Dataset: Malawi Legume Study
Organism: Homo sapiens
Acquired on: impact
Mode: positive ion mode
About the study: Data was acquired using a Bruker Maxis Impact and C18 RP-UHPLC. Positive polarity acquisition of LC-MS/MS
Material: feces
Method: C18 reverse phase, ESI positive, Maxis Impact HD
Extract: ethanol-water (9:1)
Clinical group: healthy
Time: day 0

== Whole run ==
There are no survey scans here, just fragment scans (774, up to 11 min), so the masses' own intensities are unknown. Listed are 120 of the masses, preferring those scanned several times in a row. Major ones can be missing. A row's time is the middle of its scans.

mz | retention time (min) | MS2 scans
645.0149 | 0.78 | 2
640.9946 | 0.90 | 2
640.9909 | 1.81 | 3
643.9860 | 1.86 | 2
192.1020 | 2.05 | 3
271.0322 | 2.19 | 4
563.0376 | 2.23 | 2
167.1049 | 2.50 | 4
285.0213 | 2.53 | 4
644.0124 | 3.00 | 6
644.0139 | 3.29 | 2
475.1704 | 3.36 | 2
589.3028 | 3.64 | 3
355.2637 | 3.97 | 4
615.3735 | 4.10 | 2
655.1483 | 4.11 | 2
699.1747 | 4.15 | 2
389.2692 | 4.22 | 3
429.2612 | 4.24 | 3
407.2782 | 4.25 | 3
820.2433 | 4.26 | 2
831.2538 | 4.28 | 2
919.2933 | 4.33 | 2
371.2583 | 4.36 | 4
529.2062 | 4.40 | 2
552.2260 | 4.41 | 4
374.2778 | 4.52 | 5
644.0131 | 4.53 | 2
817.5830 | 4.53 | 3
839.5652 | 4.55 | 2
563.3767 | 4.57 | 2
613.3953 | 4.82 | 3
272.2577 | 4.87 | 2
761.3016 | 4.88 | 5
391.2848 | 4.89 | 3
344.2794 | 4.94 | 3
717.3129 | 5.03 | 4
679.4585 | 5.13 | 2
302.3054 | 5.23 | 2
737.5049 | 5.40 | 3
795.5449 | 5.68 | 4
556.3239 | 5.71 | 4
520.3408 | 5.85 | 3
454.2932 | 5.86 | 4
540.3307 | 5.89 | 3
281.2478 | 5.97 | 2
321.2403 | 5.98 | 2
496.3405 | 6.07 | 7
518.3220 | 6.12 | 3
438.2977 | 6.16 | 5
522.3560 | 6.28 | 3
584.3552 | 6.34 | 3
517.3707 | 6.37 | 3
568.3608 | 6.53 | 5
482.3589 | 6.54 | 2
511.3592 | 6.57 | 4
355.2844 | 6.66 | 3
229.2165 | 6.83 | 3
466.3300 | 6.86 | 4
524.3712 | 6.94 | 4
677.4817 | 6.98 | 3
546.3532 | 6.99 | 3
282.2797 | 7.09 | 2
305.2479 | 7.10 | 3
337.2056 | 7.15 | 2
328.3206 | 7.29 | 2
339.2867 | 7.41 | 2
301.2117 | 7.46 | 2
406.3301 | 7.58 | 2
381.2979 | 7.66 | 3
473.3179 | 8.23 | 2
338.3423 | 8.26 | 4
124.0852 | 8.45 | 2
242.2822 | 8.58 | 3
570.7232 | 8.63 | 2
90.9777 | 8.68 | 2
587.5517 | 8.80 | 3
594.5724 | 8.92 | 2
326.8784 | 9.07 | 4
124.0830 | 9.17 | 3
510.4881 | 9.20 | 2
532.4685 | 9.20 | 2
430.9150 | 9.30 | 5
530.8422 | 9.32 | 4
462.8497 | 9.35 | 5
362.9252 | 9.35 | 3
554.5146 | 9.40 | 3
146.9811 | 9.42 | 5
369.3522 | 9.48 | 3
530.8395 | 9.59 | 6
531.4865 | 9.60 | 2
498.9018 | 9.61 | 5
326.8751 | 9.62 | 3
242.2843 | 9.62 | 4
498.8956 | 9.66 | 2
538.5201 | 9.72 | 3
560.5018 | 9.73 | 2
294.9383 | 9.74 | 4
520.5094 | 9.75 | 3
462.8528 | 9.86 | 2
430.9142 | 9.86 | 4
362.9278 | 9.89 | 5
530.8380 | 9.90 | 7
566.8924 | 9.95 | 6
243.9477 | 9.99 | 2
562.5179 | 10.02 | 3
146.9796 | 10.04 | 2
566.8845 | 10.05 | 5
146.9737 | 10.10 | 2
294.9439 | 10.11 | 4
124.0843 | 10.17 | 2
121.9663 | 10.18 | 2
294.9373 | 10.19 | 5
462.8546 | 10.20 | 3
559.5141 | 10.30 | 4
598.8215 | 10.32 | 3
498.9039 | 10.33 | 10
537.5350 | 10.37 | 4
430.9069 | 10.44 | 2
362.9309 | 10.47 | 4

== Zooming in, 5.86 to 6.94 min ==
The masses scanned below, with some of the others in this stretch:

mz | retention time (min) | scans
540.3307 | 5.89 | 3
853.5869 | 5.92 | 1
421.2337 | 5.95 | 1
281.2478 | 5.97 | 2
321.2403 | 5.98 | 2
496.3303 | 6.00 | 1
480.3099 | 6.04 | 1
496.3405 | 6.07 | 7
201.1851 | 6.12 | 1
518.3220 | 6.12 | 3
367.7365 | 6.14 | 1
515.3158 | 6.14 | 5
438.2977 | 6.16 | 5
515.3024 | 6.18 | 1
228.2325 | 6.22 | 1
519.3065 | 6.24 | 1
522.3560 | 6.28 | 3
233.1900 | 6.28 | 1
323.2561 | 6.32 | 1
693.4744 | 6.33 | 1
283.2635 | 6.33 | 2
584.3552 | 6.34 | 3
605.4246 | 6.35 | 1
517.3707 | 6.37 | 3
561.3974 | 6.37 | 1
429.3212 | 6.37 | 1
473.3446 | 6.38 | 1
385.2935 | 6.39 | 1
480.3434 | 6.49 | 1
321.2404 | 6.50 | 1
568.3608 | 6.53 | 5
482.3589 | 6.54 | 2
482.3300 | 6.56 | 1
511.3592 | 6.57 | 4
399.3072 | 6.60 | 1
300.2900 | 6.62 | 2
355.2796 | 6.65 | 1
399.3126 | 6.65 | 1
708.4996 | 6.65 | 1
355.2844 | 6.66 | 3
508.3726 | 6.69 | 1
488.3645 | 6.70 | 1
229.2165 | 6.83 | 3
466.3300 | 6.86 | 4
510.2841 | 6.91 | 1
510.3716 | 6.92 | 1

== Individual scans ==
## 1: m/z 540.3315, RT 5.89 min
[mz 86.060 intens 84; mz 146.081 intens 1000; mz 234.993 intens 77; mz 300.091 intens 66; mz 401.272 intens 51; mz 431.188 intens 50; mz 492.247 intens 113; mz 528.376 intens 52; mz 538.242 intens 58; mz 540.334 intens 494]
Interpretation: Small ions: 146.081 C6H12NO3+, 86.060 C4H8NO+.

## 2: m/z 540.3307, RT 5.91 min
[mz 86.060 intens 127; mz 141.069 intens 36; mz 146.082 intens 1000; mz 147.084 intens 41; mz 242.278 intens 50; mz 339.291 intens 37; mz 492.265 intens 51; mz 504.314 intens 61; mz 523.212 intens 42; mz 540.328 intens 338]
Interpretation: Small ions: 86.060 C4H8NO+. Formula candidates: C25H51NO9P+ 0.19; C32H46NO6+ 0.12.

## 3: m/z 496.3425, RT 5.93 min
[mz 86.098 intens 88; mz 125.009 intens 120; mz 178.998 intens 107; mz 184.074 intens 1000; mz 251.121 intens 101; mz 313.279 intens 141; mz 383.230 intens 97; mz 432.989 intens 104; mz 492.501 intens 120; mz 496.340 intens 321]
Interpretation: Ion formula probably C24H51NO7P+. Estimated probability 0.84. Class: Glycerophospholipids.

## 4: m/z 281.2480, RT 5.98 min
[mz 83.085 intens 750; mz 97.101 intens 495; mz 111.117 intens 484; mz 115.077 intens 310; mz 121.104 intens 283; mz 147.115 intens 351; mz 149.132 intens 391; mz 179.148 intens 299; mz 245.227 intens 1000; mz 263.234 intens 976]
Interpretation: Neutral losses: 2 H2O to 245.227. Likely formula C18H32O2 ([M+H]+, ion C18H33O2+). Estimated probability 0.80. Class: Fatty Acyls.

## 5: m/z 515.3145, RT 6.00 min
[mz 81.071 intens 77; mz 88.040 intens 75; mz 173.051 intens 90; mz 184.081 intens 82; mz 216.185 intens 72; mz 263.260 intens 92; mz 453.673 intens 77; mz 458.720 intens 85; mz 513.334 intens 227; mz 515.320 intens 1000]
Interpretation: Small ions: 88.040 C3H6NO2+, 81.071 C6H9+.

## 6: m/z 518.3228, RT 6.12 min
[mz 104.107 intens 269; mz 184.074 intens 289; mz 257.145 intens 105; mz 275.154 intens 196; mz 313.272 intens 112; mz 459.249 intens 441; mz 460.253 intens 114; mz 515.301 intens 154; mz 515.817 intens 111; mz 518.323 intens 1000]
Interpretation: Neutral losses: C3H9N to 459.249. Probably LPC 16:0, C24H50NO7P, as [M+Na]+. Estimated probability 0.77.

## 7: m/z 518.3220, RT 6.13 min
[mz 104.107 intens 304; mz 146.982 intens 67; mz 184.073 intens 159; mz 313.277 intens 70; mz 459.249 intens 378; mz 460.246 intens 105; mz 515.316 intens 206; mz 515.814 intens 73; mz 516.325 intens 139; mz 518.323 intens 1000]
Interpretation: Neutral losses: C3H9N to 459.249. Probably LPC 16:0, C24H50NO7P, as [M+Na]+. Estimated probability 0.88.

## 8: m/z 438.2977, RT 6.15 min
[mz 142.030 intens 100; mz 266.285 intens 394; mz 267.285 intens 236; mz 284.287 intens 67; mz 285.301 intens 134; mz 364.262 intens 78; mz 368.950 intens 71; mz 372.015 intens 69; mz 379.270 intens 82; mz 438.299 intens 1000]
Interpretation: Ion formula probably C21H45NO6P+.

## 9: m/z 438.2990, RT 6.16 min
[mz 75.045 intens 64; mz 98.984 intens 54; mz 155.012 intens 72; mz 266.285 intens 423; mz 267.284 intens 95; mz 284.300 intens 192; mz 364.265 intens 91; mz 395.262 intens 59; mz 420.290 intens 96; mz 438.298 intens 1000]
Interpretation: Neutral losses: H2O to 420.290. A weak lead: LPE O-16:1, C21H44NO6P, [M+H]+. Estimated probability 0.56.

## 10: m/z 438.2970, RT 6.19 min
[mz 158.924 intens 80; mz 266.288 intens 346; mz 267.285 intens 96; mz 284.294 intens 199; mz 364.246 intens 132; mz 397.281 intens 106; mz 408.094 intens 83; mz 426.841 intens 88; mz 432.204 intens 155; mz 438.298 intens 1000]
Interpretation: Composition C21H45NO6P+; not identified further. A better scan would help confirm this.

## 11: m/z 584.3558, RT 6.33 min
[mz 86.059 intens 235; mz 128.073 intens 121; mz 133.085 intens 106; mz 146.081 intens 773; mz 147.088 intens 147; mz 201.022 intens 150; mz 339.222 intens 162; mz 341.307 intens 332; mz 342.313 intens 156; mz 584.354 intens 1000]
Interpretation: Ion formula probably C27H55NO10P+. Estimated probability 0.58.
Structure candidates for C27H54NO10P [M+H]+, most likely first: CCCCCCCCCCCCCCCCCC(=O)OCC(O)COP(=O)(O)OCCNC(=O)OCCOC: 0.39; other: 0.61

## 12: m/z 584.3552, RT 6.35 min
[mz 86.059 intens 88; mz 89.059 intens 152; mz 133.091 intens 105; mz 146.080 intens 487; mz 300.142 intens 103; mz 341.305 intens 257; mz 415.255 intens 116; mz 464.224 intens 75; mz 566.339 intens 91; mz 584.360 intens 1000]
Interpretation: Small ions: 146.080 C6H12NO3+, 89.059 C4H9O2+, 86.059 C4H8NO+.

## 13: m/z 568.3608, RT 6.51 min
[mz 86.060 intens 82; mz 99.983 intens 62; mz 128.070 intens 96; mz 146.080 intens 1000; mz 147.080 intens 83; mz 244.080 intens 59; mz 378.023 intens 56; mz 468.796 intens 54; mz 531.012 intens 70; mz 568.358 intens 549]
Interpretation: Small ions: 146.080 C6H12NO3+, 86.060 C4H8NO+. Formula candidates: C27H55NO9P+ 0.25.

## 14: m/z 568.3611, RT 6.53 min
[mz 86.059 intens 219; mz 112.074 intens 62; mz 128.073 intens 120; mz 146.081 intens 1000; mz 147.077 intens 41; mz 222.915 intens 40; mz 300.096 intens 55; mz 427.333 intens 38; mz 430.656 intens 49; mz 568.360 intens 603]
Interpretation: Small ions: 146.081 C6H12NO3+, 86.059 C4H8NO+.

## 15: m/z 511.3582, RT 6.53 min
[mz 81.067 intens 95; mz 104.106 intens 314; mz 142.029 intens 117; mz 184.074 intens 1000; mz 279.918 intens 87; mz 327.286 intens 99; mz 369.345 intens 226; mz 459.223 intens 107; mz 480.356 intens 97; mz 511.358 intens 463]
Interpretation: Small ions: 104.106 C5H14NO+.

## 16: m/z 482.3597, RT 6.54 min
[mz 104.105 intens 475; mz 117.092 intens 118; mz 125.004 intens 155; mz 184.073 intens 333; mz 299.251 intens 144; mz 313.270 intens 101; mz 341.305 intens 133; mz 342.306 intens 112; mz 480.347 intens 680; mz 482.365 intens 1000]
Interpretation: Composition C24H53NO6P+; not identified further. A better scan would help confirm this.

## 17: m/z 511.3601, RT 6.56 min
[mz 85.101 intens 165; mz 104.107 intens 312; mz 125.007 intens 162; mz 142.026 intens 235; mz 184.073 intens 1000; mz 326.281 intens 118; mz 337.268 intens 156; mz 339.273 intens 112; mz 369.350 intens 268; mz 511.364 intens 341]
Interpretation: Small ions: 104.107 C5H14NO+, 85.101 C6H13+.

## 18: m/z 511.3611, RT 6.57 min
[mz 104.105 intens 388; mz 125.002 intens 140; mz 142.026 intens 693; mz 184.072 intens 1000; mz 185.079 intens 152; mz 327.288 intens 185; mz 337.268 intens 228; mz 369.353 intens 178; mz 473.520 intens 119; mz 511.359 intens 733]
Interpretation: Unassigned.

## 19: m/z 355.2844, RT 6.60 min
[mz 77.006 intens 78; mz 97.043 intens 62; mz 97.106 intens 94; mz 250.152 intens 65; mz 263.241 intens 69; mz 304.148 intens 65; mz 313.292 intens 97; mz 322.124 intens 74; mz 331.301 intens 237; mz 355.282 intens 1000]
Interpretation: Composition C21H39O4+; not identified further. A better scan would help confirm this.

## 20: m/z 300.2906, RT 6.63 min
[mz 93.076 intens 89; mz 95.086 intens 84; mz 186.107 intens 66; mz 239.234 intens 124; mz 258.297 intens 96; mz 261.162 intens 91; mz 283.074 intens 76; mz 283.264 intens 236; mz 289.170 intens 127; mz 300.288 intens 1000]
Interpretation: Neutral losses: NH3 to 283.264. Composition C18H38NO2+; not identified further.

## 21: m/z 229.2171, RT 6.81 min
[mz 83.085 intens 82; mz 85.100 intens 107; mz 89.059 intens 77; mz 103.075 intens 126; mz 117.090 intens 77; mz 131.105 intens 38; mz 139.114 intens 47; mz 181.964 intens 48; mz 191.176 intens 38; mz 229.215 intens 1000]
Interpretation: Likely formula C14H28O2 ([M+H]+, ion C14H29O2+). A better scan would help confirm this. Estimated probability 0.92.
Structure candidates for C14H28O2 [M+H]+, most likely first: Ethyl dodecanoate, CCCCCCCCCCCC(=O)OCC: 0.07; Myristic acid, CCCCCCCCCCCCCC(=O)O: 0.07; other: 0.86

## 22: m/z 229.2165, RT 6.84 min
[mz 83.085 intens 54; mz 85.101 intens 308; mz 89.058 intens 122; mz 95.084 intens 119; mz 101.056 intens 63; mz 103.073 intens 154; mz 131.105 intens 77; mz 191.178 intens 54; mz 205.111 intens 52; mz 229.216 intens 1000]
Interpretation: Likely formula C14H28O2 ([M+H]+, ion C14H29O2+).

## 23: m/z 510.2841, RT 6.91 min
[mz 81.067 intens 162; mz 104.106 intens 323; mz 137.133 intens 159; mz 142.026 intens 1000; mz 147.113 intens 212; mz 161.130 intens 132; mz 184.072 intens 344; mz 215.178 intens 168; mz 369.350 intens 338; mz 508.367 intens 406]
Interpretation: Small ions: 137.133 C10H17+.

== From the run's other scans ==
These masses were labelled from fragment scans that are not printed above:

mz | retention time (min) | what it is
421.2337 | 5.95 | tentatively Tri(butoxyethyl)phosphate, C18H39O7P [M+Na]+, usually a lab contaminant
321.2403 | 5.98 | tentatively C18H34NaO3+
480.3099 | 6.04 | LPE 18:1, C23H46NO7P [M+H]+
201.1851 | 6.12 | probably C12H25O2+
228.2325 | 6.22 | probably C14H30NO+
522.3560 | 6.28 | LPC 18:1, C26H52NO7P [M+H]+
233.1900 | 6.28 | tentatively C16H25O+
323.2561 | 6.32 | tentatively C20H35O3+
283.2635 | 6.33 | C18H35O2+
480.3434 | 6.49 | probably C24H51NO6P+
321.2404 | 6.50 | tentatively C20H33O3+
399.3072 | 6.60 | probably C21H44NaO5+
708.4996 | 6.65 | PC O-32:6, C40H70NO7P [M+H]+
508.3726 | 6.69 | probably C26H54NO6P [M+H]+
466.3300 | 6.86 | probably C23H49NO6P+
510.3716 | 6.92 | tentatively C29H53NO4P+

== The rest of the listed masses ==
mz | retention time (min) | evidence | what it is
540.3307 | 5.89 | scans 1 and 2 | unknown
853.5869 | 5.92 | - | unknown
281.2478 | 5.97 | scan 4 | probably C18H32O2 [M+H]+
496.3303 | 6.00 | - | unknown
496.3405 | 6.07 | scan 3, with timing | probably [M+H]+ of the molecule that gives 518.3220 (likely LPC 16:0)
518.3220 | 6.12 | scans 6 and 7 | likely LPC 16:0, C24H50NO7P [M+Na]+
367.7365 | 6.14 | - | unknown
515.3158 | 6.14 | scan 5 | unknown
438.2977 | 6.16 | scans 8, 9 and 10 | tentatively LPE O-16:1, C21H44NO6P [M+H]+
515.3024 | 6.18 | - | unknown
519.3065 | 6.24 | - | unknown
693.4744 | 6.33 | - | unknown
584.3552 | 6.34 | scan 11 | tentatively C27H55NO10P+
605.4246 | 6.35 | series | probably an ethoxylated polymer, in a series with steps of C2H4O
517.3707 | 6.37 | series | probably an ethoxylated polymer, in a series with steps of C2H4O
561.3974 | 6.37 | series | probably an ethoxylated polymer, in a series with steps of C2H4O
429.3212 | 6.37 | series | probably an ethoxylated polymer, in a series with steps of C2H4O
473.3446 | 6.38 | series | probably an ethoxylated polymer, in a series with steps of C2H4O
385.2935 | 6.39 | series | probably an ethoxylated polymer, in a series with steps of C2H4O
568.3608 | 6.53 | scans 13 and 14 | unknown
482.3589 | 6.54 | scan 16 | probably C24H53NO6P+
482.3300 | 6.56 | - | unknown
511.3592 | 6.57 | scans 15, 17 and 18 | unknown
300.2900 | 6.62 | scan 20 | probably C18H38NO2+
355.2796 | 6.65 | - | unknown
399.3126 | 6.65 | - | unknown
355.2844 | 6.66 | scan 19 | probably C21H39O4+
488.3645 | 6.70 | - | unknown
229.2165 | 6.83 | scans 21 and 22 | probably C14H28O2 [M+H]+
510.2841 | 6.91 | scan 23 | unknown

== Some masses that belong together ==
- At 6.12 min, 2 masses probably come from one molecule, likely LPC 16:0 (C24H50NO7P): 518.3220 [M+Na]+ and 496.3405 [M+H]+.